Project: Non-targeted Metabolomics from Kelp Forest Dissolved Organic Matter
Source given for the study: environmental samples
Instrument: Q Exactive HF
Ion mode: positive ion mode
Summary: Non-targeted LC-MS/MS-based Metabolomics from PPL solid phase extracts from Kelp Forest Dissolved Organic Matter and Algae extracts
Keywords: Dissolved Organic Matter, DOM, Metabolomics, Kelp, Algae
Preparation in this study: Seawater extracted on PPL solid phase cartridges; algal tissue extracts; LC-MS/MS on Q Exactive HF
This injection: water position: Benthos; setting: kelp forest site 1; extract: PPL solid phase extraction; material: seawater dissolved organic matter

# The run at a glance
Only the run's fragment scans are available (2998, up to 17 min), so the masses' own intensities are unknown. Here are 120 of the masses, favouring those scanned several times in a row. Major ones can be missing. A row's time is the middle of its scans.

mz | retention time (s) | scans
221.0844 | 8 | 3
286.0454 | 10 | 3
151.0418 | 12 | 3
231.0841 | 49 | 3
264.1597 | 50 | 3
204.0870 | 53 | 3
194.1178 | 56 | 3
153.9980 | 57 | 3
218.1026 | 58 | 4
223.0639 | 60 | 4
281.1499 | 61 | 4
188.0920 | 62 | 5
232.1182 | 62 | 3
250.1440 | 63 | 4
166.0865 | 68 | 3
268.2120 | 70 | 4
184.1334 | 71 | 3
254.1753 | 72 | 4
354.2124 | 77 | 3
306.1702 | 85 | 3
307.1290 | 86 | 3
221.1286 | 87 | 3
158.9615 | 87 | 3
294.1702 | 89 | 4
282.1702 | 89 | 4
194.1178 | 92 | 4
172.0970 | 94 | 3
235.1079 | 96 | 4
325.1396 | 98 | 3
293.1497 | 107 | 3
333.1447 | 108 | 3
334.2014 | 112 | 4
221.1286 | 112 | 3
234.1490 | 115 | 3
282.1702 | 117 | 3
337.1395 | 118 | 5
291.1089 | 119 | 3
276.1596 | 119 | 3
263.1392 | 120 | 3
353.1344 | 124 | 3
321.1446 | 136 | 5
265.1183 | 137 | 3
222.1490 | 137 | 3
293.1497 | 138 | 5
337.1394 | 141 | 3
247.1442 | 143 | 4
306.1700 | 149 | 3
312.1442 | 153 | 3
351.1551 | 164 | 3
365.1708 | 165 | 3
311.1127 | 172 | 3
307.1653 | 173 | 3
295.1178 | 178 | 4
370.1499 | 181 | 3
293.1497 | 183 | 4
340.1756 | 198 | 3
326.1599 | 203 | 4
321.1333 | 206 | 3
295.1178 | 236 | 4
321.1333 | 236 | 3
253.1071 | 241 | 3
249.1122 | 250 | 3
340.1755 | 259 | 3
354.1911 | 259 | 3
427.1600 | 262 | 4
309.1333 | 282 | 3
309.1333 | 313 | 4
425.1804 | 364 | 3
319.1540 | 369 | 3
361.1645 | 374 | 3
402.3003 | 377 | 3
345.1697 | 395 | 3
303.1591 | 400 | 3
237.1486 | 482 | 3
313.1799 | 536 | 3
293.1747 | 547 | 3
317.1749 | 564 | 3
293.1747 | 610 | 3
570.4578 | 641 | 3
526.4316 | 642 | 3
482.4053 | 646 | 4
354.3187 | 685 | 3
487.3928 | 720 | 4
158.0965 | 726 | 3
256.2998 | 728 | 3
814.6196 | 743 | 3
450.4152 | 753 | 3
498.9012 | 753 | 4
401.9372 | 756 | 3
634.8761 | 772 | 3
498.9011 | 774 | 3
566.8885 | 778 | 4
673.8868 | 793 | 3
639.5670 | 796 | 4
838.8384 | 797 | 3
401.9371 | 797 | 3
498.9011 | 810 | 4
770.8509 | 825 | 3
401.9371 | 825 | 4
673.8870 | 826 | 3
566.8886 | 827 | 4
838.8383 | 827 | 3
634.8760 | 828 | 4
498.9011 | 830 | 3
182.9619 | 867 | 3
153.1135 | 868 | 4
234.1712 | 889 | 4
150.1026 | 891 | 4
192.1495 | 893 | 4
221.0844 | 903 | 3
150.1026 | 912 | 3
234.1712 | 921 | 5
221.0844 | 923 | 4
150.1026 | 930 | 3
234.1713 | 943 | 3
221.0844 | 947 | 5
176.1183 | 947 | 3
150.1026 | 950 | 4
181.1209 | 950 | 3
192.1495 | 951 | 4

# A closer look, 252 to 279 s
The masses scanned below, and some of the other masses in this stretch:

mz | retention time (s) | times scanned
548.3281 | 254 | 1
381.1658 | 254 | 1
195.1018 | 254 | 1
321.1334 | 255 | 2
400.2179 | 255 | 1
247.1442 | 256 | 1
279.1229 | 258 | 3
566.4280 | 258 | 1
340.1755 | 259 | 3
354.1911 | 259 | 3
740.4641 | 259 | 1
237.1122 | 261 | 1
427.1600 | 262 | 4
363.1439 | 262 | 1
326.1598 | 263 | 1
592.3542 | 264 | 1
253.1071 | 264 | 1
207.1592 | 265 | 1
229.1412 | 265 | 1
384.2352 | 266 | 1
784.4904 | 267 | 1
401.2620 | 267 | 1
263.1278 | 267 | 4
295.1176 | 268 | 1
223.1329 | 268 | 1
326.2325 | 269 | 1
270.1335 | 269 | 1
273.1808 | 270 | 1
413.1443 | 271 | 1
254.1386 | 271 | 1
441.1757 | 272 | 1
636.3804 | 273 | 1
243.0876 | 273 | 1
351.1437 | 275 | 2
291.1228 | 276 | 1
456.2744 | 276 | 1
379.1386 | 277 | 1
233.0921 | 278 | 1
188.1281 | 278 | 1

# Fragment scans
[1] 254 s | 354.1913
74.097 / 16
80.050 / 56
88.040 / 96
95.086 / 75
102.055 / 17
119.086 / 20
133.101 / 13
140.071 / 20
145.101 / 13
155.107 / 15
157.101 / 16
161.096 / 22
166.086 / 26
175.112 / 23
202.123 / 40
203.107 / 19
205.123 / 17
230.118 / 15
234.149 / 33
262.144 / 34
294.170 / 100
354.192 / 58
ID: Likely formula C18H27NO6 ([M+H]+, ion C18H28NO6+). Confidence 0.97.
Structure candidates for C18H27NO6 [M+H]+, most likely first: COC(=O)CC1C(C(C)=CC=CC(C)C(=O)OC)CNC1C(=O)OC (in silico), p=0.14; something else, p=0.86
Annotated peaks: m/z 354.192 C18H28NO6+ (precursor); m/z 294.170 C16H24NO4+ (loss of C2H4O2); m/z 262.144 C15H20NO3+ (loss of C3H8O3); m/z 234.149 C14H20NO2+; m/z 205.123 C13H17O2+; m/z 203.107 C13H15O2+; m/z 202.123 C13H16NO+; m/z 175.112 C12H15O+; m/z 166.086 C9H12NO2+; m/z 161.096 C11H13O+; m/z 157.101 C12H13+; m/z 155.107 C9H15O2+; m/z 145.101 C11H13+; m/z 140.071 C7H10NO2+; m/z 133.101 C10H13+; m/z 119.086 C9H11+; m/z 102.055 C4H8NO2+; m/z 95.086 C7H11+; m/z 88.040 C3H6NO2+; m/z 80.050 C5H6N+; m/z 74.097 C4H12N+

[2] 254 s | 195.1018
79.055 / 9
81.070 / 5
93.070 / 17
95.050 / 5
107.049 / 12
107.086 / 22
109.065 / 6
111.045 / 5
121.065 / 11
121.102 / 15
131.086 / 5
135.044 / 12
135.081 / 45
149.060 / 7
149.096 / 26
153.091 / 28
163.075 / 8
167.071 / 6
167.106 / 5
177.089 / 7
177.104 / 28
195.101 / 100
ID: Ion formula C11H15O3+; adduct and structure open. Confidence 1.00.
Annotated peaks: m/z 195.101 C11H15O3+ (precursor); m/z 167.071 C9H11O3+ (loss of C2H4); m/z 163.075 C10H11O2+ (loss of CH4O); m/z 153.091 C9H13O2+ (loss of C2H2O); m/z 149.096 C10H13O+ (loss of CH2O2); m/z 149.060 C9H9O2+ (loss of C2H6O); m/z 135.081 C9H11O+ (loss of C2H4O2); m/z 135.044 C8H7O2+ (loss of C3H8O); m/z 131.086 C10H11+ (loss of CH2O2 + H2O); m/z 121.102 C9H13+ (loss of C2H2O3); m/z 121.065 C8H9O+ (loss of C3H6O2); m/z 111.045 C6H7O2+ (loss of C5H8O); m/z 109.065 C7H9O+ (loss of C4H6O2); m/z 107.086 C8H11+ (loss of C3H4O3); m/z 107.049 C7H7O+ (loss of C4H8O2); m/z 95.050 C6H7O+; m/z 93.070 C7H9+; m/z 81.070 C6H9+; m/z 79.055 C6H7+

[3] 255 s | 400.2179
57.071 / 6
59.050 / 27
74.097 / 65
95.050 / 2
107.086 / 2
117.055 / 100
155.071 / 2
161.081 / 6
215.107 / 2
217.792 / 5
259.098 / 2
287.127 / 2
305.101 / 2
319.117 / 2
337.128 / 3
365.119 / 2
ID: Tentative composition C16H34NO10+. Confidence 0.78. Likely class: Carboxylic acids and derivatives.
Annotated peaks: m/z 161.081 C7H13O4+; m/z 117.055 C5H9O3+; m/z 59.050 C3H7O+; m/z 57.071 C4H9+

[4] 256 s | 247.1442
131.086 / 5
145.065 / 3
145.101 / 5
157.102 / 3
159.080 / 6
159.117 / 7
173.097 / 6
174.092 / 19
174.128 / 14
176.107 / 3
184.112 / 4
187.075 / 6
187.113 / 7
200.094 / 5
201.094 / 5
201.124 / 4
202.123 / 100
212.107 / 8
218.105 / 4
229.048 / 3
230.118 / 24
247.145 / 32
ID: Ion formula C14H19N2O2+; adduct and structure open. Confidence 1.00.
Annotated peaks: m/z 247.145 C14H19N2O2+ (precursor); m/z 230.118 C14H16NO2+ (loss of NH3); m/z 212.107 C14H14NO+ (loss of H2O + NH3); m/z 202.123 C13H16NO+ (loss of CH3NO); m/z 187.113 C13H15O+ (loss of CH4N2O); m/z 174.128 C12H16N+ (loss of C2H3NO2); m/z 174.092 C11H12NO+ (loss of C3H7NO); m/z 173.097 C12H13O+ (loss of C2H6N2O); m/z 159.117 C12H15+ (loss of C2H4N2O2); m/z 159.080 C11H11O+ (loss of C3H8N2O); m/z 145.101 C11H13+; m/z 131.086 C10H11+

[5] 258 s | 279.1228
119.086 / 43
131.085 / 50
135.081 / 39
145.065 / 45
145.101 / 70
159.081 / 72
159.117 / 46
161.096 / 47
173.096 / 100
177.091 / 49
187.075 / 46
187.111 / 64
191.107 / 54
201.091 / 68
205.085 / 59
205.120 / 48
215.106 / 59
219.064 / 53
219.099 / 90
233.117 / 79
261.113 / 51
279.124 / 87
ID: Ion formula C15H19O5+; adduct and structure open. Confidence 1.00.
Annotated peaks: m/z 279.124 C15H19O5+ (precursor); m/z 261.113 C15H17O4+ (loss of H2O); m/z 215.106 C14H15O2+ (loss of CH2O2 + H2O); m/z 201.091 C13H13O2+ (loss of C2H6O3); m/z 191.107 C12H15O2+ (loss of C3H4O3); m/z 187.111 C13H15O+ (loss of C2H4O4); m/z 187.075 C12H11O2+ (loss of C3H8O3); m/z 177.091 C11H13O2+; m/z 173.096 C12H13O+; m/z 161.096 C11H13O+; m/z 159.117 C12H15+; m/z 159.081 C11H11O+; m/z 145.101 C11H13+; m/z 145.065 C10H9O+; m/z 135.081 C9H11O+; m/z 131.085 C10H11+; m/z 119.086 C9H11+

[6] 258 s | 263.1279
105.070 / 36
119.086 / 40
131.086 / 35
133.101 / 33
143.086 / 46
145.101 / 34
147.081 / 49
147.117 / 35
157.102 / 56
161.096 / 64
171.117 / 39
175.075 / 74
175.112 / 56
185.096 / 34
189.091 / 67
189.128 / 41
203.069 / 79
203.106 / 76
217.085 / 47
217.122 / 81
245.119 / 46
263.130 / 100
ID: Ion formula C15H19O4+; adduct and structure open. Confidence 1.00.
Annotated peaks: m/z 263.130 C15H19O4+ (precursor); m/z 245.119 C15H17O3+ (loss of H2O); m/z 217.122 C14H17O2+ (loss of CH2O2); m/z 189.128 C13H17O+ (loss of C2H2O3); m/z 189.091 C12H13O2+ (loss of C3H6O2); m/z 185.096 C13H13O+ (loss of C2H6O3); m/z 175.112 C12H15O+ (loss of C3H4O3); m/z 175.075 C11H11O2+ (loss of C4H8O2); m/z 171.117 C13H15+ (loss of C2H4O4); m/z 161.096 C11H13O+; m/z 157.102 C12H13+; m/z 147.117 C11H15+; m/z 147.081 C10H11O+; m/z 145.101 C11H13+; m/z 143.086 C11H11+; m/z 133.101 C10H13+; m/z 131.086 C10H11+; m/z 119.086 C9H11+; m/z 105.070 C8H9+

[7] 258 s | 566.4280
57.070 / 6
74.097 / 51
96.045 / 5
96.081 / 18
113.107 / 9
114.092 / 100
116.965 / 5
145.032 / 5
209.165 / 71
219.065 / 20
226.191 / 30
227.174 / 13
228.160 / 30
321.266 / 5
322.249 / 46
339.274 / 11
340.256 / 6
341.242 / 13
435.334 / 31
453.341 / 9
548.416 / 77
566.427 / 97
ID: [M+H]+ of C30H55N5O5; best candidate, uncertain: O=C1CCCCCNC(=O)CCCCCNC(=O)CCCCCNC(=O)CCCCCNC(=O)CCCCCN1. Confidence 0.57.
Structure candidates for C30H55N5O5 [M+H]+, most likely first: O=C1CCCCCNC(=O)CCCCCNC(=O)CCCCCNC(=O)CCCCCNC(=O)CCCCCN1, p=0.57; something else, p=0.43
Annotated peaks: m/z 566.427 C30H56N5O5+ (precursor); m/z 435.334 C24H43N4O3+; m/z 341.242 C16H31N5O3+•; m/z 340.256 C13H34N5O5+; m/z 322.249 C18H32N3O2+; m/z 321.266 C18H33N4O+; m/z 228.160 C12H22NO3+; m/z 226.191 C12H24N3O+; m/z 219.065 C10H9N3O3+•; m/z 209.165 C12H21N2O+; m/z 114.092 C6H12NO+; m/z 113.107 C6H13N2+; m/z 96.081 C6H10N+; m/z 96.045 C5H6NO+; m/z 74.097 C4H12N+; m/z 57.070 C4H9+

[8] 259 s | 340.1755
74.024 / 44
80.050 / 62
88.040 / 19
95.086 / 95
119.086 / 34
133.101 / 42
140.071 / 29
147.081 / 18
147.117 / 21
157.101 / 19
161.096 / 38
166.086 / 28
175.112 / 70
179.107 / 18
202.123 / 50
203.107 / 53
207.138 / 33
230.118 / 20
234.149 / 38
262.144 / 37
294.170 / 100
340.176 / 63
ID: Likely formula C17H25NO6 ([M+H]+, ion C17H26NO6+). Confidence 0.81. Likely class: Carboxylic acids and derivatives.
Annotated peaks: m/z 340.176 C17H26NO6+ (precursor); m/z 294.170 C16H24NO4+ (loss of CH2O2); m/z 262.144 C15H20NO3+ (loss of C2H6O3); m/z 234.149 C14H20NO2+; m/z 230.118 C14H16NO2+; m/z 207.138 C13H19O2+; m/z 203.107 C13H15O2+; m/z 202.123 C13H16NO+; m/z 179.107 C11H15O2+; m/z 175.112 C12H15O+; m/z 166.086 C9H12NO2+; m/z 161.096 C11H13O+; m/z 157.101 C12H13+; m/z 147.117 C11H15+; m/z 147.081 C10H11O+; m/z 140.071 C7H10NO2+; m/z 133.101 C10H13+; m/z 119.086 C9H11+; m/z 95.086 C7H11+; m/z 88.040 C3H6NO2+; m/z 80.050 C5H6N+; m/z 74.024 C2H4NO2+

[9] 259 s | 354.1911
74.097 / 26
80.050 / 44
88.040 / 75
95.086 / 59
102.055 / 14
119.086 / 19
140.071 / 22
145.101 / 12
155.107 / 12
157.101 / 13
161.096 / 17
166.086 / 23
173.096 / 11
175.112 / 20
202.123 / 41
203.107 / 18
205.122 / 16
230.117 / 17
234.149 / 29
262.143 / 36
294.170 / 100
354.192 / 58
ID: Likely formula C18H27NO6 ([M+H]+, ion C18H28NO6+). Confidence 0.97.
Structure candidates for C18H27NO6 [M+H]+, most likely first: COC(=O)CC1C(C(C)=CC=CC(C)C(=O)OC)CNC1C(=O)OC (in silico), p=0.14; something else, p=0.86
Annotated peaks: m/z 354.192 C18H28NO6+ (precursor); m/z 294.170 C16H24NO4+ (loss of C2H4O2); m/z 262.143 C15H20NO3+ (loss of C3H8O3); m/z 234.149 C14H20NO2+; m/z 205.122 C13H17O2+; m/z 203.107 C13H15O2+; m/z 202.123 C13H16NO+; m/z 175.112 C12H15O+; m/z 173.096 C12H13O+; m/z 166.086 C9H12NO2+; m/z 161.096 C11H13O+; m/z 157.101 C12H13+; m/z 155.107 C9H15O2+; m/z 145.101 C11H13+; m/z 140.071 C7H10NO2+; m/z 119.086 C9H11+; m/z 102.055 C4H8NO2+; m/z 95.086 C7H11+; m/z 88.040 C3H6NO2+; m/z 80.050 C5H6N+; m/z 74.097 C4H12N+

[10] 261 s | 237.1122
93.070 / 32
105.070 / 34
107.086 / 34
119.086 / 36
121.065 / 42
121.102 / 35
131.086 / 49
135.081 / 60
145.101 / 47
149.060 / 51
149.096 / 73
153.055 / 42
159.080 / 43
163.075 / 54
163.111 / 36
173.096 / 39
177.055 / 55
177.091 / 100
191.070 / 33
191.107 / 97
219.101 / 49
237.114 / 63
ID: Ion formula C13H17O4+; adduct and structure open. Confidence 1.00.
Annotated peaks: m/z 237.114 C13H17O4+ (precursor); m/z 191.107 C12H15O2+ (loss of CH2O2); m/z 191.070 C11H11O3+ (loss of C2H6O); m/z 177.091 C11H13O2+ (loss of C2H4O2); m/z 177.055 C10H9O3+ (loss of C3H8O); m/z 173.096 C12H13O+ (loss of CH2O2 + H2O); m/z 163.111 C11H15O+ (loss of C2H2O3); m/z 163.075 C10H11O2+ (loss of C3H6O2); m/z 159.080 C11H11O+ (loss of C2H6O3); m/z 153.055 C8H9O3+ (loss of C5H8O); m/z 149.096 C10H13O+ (loss of C3H4O3); m/z 149.060 C9H9O2+ (loss of C4H8O2); m/z 145.101 C11H13+ (loss of C2H4O4); m/z 135.081 C9H11O+; m/z 131.086 C10H11+; m/z 121.102 C9H13+; m/z 121.065 C8H9O+; m/z 119.086 C9H11+; m/z 107.086 C8H11+; m/z 105.070 C8H9+; m/z 93.070 C7H9+

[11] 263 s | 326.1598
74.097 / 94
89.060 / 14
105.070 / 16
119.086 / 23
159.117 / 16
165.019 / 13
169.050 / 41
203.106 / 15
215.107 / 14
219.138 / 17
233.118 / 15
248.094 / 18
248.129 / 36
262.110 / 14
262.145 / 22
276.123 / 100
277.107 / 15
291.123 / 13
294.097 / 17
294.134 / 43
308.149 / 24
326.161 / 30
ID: Likely formula C16H23NO6 ([M+H]+, ion C16H24NO6+). Confidence 0.75.
Annotated peaks: m/z 326.161 C16H24NO6+ (precursor); m/z 308.149 C16H22NO5+ (loss of H2O); m/z 294.134 C15H20NO5+ (loss of CH4O); m/z 291.123 C16H19O5+ (loss of H2O + NH3); m/z 277.107 C15H17O5+; m/z 276.123 C15H18NO4+; m/z 262.145 C15H20NO3+ (loss of CH2O2 + H2O); m/z 248.129 C14H18NO3+ (loss of C2H6O3); m/z 233.118 C14H17O3+ (loss of C2H7NO3); m/z 219.138 C14H19O2+; m/z 215.107 C14H15O2+; m/z 169.050 C8H9O4+; m/z 165.019 C8H5O4+; m/z 159.117 C12H15+; m/z 119.086 C9H11+; m/z 105.070 C8H9+; m/z 89.060 C4H9O2+; m/z 74.097 C4H12N+

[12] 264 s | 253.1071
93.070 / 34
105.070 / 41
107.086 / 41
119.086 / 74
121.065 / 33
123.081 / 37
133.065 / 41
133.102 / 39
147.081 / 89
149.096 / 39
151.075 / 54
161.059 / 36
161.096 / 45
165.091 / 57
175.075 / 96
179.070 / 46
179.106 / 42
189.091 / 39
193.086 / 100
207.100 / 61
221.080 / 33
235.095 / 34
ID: Ion formula C13H17O5+; adduct and structure open. Confidence 1.00.
Annotated peaks: m/z 193.086 C11H13O3+ (loss of C2H4O2); m/z 189.091 C12H13O2+ (loss of CH2O2 + H2O); m/z 179.106 C11H15O2+ (loss of C2H2O3); m/z 175.075 C11H11O2+ (loss of C2H6O3); m/z 165.091 C10H13O2+ (loss of C3H4O3); m/z 161.096 C11H13O+ (loss of C2H4O4); m/z 161.059 C10H9O2+ (loss of C3H8O3); m/z 151.075 C9H11O2+; m/z 149.096 C10H13O+; m/z 147.081 C10H11O+; m/z 133.102 C10H13+; m/z 133.065 C9H9O+; m/z 123.081 C8H11O+; m/z 121.065 C8H9O+; m/z 119.086 C9H11+; m/z 107.086 C8H11+; m/z 105.070 C8H9+; m/z 93.070 C7H9+

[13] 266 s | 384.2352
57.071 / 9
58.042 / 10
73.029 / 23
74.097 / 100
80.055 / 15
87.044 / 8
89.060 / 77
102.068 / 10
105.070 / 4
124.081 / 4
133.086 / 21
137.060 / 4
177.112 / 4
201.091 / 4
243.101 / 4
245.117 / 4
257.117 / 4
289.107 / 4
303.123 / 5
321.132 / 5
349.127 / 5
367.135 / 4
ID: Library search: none. No confident formula. Low-mass fragments fit 133.086 C6H13O3+, 89.060 C4H9O2+, 87.044 C4H7O2+, 74.097 C4H12N+, 73.029 C3H5O2+. Often a marker: 133.086 (polyethylene glycol unit), 89.060 (polyethylene glycol unit); isomers are possible.

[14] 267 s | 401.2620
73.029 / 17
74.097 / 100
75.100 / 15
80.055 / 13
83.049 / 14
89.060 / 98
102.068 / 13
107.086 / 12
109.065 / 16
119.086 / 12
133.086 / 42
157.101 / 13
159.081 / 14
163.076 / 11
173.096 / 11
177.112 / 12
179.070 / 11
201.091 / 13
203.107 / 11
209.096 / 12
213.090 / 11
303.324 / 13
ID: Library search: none. No confident formula. Low-mass fragments fit 133.086 C6H13O3+, 119.086 C9H11+, 109.065 C7H9O+, 107.086 C8H11+, 89.060 C4H9O2+, 83.049 C5H7O+, 74.097 C4H12N+, 73.029 C3H5O2+. Often a marker: 133.086 (polyethylene glycol unit), 89.060 (polyethylene glycol unit); isomers are possible.

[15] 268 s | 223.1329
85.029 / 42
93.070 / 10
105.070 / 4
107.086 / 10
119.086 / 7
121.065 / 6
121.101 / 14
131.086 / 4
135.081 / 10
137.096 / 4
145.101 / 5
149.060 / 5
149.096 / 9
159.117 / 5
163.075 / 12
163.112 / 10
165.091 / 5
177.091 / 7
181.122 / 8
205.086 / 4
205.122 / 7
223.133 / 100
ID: Ion formula C13H19O3+; adduct and structure open. Confidence 1.00.
Annotated peaks: m/z 223.133 C13H19O3+ (precursor); m/z 181.122 C11H17O2+ (loss of C2H2O); m/z 177.091 C11H13O2+ (loss of C2H6O); m/z 165.091 C10H13O2+ (loss of C3H6O); m/z 163.112 C11H15O+ (loss of C2H4O2); m/z 163.075 C10H11O2+ (loss of C3H8O); m/z 159.117 C12H15+ (loss of CH2O2 + H2O); m/z 149.096 C10H13O+ (loss of C3H6O2); m/z 149.060 C9H9O2+ (loss of C4H10O); m/z 145.101 C11H13+ (loss of C2H6O3); m/z 137.096 C9H13O+ (loss of C4H6O2); m/z 135.081 C9H11O+ (loss of C4H8O2); m/z 131.086 C10H11+ (loss of C3H8O3); m/z 121.101 C9H13+; m/z 121.065 C8H9O+; m/z 119.086 C9H11+; m/z 107.086 C8H11+; m/z 105.070 C8H9+; m/z 93.070 C7H9+; m/z 85.029 C4H5O2+

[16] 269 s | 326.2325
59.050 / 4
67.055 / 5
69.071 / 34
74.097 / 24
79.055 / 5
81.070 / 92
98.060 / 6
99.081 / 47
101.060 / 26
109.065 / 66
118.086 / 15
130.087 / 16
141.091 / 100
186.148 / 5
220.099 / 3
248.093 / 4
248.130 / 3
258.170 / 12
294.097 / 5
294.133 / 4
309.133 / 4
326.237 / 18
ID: Ion formula C18H32NO4+; adduct and structure open. Confidence 0.99.
Annotated peaks: m/z 258.170 C13H24NO4+ (loss of C5H8); m/z 186.148 C10H20NO2+; m/z 141.091 C8H13O2+; m/z 130.087 C6H12NO2+; m/z 118.086 C5H12NO2+; m/z 109.065 C7H9O+; m/z 101.060 C5H9O2+; m/z 99.081 C6H11O+; m/z 98.060 C5H8NO+; m/z 81.070 C6H9+; m/z 79.055 C6H7+; m/z 74.097 C4H12N+; m/z 69.071 C5H9+; m/z 67.055 C5H7+

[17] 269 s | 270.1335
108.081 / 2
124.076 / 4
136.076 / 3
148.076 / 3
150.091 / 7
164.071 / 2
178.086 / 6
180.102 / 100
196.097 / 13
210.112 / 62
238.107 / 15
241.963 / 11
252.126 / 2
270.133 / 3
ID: Likely formula C13H19NO5 ([M+H]+, ion C13H20NO5+). Confidence 0.84.
Annotated peaks: m/z 270.133 C13H20NO5+ (precursor); m/z 210.112 C11H16NO3+ (loss of C2H4O2); m/z 196.097 C10H14NO3+ (loss of C3H6O2); m/z 180.102 C10H14NO2+ (loss of C3H6O3); m/z 178.086 C10H12NO2+ (loss of C3H8O3); m/z 150.091 C9H12NO+; m/z 124.076 C7H10NO+

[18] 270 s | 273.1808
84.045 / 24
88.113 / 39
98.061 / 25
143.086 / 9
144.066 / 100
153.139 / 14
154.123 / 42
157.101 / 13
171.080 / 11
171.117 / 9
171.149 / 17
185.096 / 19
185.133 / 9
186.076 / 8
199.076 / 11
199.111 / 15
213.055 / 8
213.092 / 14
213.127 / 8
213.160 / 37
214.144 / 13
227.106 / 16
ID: Likely formula C13H24N2O4 ([M+H]+, ion C13H25N2O4+). Confidence 0.92. Likely class: Carboxylic acids and derivatives.
Annotated peaks: m/z 214.144 C11H20NO3+ (loss of C2H5NO); m/z 213.160 C11H21N2O2+ (loss of C2H4O2); m/z 186.076 C8H12NO4+ (loss of C5H13N); m/z 171.149 C9H19N2O+; m/z 157.101 C12H13+; m/z 154.123 C9H16NO+; m/z 153.139 C9H17N2+; m/z 144.066 C6H10NO3+; m/z 143.086 C11H11+; m/z 98.061 C5H8NO+; m/z 88.113 C5H14N+; m/z 84.045 C4H6NO+

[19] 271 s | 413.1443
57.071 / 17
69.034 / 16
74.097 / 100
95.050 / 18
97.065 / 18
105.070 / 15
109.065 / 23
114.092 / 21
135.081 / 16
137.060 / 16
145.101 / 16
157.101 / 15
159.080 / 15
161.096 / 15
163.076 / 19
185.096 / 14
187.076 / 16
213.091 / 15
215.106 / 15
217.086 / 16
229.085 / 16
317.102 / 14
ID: Tentative composition C19H25O10+. Confidence 0.60.
Annotated peaks: m/z 317.102 C17H17O6+; m/z 217.086 C13H13O3+; m/z 215.106 C14H15O2+; m/z 213.091 C14H13O2+; m/z 187.076 C12H11O2+; m/z 185.096 C13H13O+; m/z 163.076 C10H11O2+; m/z 161.096 C11H13O+; m/z 159.080 C11H11O+; m/z 157.101 C12H13+; m/z 145.101 C11H13+; m/z 137.060 C8H9O2+; m/z 135.081 C9H11O+; m/z 109.065 C7H9O+; m/z 105.070 C8H9+; m/z 97.065 C6H9O+; m/z 95.050 C6H7O+; m/z 69.034 C4H5O+; m/z 57.071 C4H9+

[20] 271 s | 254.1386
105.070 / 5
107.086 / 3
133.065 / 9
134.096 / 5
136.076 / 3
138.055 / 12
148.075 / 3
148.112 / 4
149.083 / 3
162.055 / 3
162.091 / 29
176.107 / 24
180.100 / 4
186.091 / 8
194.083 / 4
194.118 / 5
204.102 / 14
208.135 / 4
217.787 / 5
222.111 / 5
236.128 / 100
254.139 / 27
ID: Likely formula C13H19NO4 ([M+H]+, ion C13H20NO4+). Confidence 0.97.
Annotated peaks: m/z 254.139 C13H20NO4+ (precursor); m/z 236.128 C13H18NO3+ (loss of H2O); m/z 208.135 C12H18NO2+ (loss of CH2O2); m/z 204.102 C12H14NO2+; m/z 194.118 C11H16NO2+ (loss of C2H4O2); m/z 186.091 C12H12NO+; m/z 176.107 C11H14NO+ (loss of C2H6O3); m/z 162.091 C10H12NO+ (loss of C3H8O3); m/z 148.112 C10H14N+; m/z 138.055 C7H8NO2+; m/z 134.096 C9H12N+; m/z 133.065 C9H9O+; m/z 105.070 C8H9+

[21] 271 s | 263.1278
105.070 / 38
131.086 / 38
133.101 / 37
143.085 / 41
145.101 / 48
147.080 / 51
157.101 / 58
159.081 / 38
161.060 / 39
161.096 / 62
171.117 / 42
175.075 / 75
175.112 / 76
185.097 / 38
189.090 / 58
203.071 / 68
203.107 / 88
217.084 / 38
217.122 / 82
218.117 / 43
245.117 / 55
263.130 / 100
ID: Ion formula C15H19O4+; adduct and structure open. Confidence 1.00.
Annotated peaks: m/z 263.130 C15H19O4+ (precursor); m/z 245.117 C15H17O3+ (loss of H2O); m/z 203.107 C13H15O2+ (loss of C2H4O2); m/z 203.071 C12H11O3+ (loss of C3H8O); m/z 185.097 C13H13O+ (loss of C2H6O3); m/z 175.112 C12H15O+ (loss of C3H4O3); m/z 175.075 C11H11O2+ (loss of C4H8O2); m/z 171.117 C13H15+ (loss of C2H4O4); m/z 161.096 C11H13O+; m/z 161.060 C10H9O2+; m/z 159.081 C11H11O+; m/z 157.101 C12H13+; m/z 147.080 C10H11O+; m/z 145.101 C11H13+; m/z 143.085 C11H11+; m/z 133.101 C10H13+; m/z 131.086 C10H11+; m/z 105.070 C8H9+

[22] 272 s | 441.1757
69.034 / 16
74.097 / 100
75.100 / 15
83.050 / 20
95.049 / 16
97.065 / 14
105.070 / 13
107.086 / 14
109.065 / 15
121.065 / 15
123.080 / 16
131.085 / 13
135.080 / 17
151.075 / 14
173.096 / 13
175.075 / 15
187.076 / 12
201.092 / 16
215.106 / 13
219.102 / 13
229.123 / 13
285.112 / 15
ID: Tentative composition C21H29O10+. Confidence 0.60.
Annotated peaks: m/z 229.123 C15H17O2+; m/z 219.102 C13H15O3+; m/z 201.092 C13H13O2+; m/z 187.076 C12H11O2+; m/z 175.075 C11H11O2+; m/z 173.096 C12H13O+; m/z 151.075 C9H11O2+; m/z 135.080 C9H11O+; m/z 131.085 C10H11+; m/z 123.080 C8H11O+; m/z 121.065 C8H9O+; m/z 109.065 C7H9O+; m/z 107.086 C8H11+; m/z 105.070 C8H9+; m/z 97.065 C6H9O+; m/z 95.049 C6H7O+; m/z 83.050 C5H7O+; m/z 69.034 C4H5O+

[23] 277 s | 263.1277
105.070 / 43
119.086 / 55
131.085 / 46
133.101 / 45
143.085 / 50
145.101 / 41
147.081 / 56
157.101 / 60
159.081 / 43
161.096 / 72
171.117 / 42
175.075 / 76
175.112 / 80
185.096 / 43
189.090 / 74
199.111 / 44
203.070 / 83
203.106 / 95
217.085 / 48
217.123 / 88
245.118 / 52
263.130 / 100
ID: Ion formula C15H19O4+; adduct and structure open. Confidence 1.00.
Annotated peaks: m/z 263.130 C15H19O4+ (precursor); m/z 245.118 C15H17O3+ (loss of H2O); m/z 217.123 C14H17O2+ (loss of CH2O2); m/z 203.106 C13H15O2+ (loss of C2H4O2); m/z 199.111 C14H15O+ (loss of CH2O2 + H2O); m/z 185.096 C13H13O+ (loss of C2H6O3); m/z 175.112 C12H15O+ (loss of C3H4O3); m/z 175.075 C11H11O2+ (loss of C4H8O2); m/z 171.117 C13H15+ (loss of C2H4O4); m/z 161.096 C11H13O+; m/z 159.081 C11H11O+; m/z 157.101 C12H13+; m/z 147.081 C10H11O+; m/z 145.101 C11H13+; m/z 143.085 C11H11+; m/z 133.101 C10H13+; m/z 131.085 C10H11+; m/z 119.086 C9H11+; m/z 105.070 C8H9+

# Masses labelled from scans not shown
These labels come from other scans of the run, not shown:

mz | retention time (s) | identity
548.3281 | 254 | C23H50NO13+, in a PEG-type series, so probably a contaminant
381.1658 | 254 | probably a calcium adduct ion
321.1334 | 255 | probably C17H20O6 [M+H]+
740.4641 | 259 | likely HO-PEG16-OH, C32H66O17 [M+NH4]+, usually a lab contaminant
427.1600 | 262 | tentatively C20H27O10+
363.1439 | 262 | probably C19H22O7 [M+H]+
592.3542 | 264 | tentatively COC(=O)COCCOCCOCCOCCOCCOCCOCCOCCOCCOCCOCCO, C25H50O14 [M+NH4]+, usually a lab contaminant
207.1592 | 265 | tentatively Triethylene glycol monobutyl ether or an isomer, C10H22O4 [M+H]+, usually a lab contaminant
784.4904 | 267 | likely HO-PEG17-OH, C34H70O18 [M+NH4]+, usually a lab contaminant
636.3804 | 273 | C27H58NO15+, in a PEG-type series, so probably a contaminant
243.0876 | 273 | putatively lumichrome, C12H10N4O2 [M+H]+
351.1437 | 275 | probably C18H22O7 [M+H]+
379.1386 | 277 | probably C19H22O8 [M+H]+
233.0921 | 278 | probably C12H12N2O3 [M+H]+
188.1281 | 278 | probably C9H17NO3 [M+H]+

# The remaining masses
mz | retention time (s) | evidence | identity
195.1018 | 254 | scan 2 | C11H15O3+
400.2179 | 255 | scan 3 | tentatively C16H34NO10+
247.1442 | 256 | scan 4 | C14H19N2O2+
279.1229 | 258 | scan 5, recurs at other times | C15H19O5+ (perhaps background, or a peak's tail)
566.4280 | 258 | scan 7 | tentatively O=C1CCCCCNC(=O)CCCCCNC(=O)CCCCCNC(=O)CCCCCNC(=O)CCCCCN1, C30H55N5O5 [M+H]+, usually a lab contaminant
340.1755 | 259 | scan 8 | probably C17H25NO6 [M+H]+
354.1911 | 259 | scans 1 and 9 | probably C18H27NO6 [M+H]+
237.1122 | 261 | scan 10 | C13H17O4+
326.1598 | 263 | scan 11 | probably C16H23NO6 [M+H]+
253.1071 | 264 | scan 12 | C13H17O5+
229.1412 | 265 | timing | probably [M+Na]+ of the molecule that gives 207.1592 (tentatively Triethylene glycol monobutyl ether or an isomer), usually a lab contaminant
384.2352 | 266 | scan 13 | unassigned
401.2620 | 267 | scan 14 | unassigned
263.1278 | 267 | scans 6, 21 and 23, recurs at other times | C15H19O4+ (perhaps background, or a peak's tail)
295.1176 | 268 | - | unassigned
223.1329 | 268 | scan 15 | C13H19O3+
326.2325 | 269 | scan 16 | C18H32NO4+
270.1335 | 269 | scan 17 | probably C13H19NO5 [M+H]+
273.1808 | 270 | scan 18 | probably C13H24N2O4 [M+H]+
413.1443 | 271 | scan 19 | tentatively C19H25O10+
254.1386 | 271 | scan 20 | probably C13H19NO4 [M+H]+
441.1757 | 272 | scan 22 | tentatively C21H29O10+
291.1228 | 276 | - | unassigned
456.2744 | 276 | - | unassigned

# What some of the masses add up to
- At 265 s, 2 masses probably come from one molecule, tentatively Triethylene glycol monobutyl ether or an isomer (C10H22O4), usually a lab contaminant: 207.1592 [M+H]+ and 229.1412 [M+Na]+.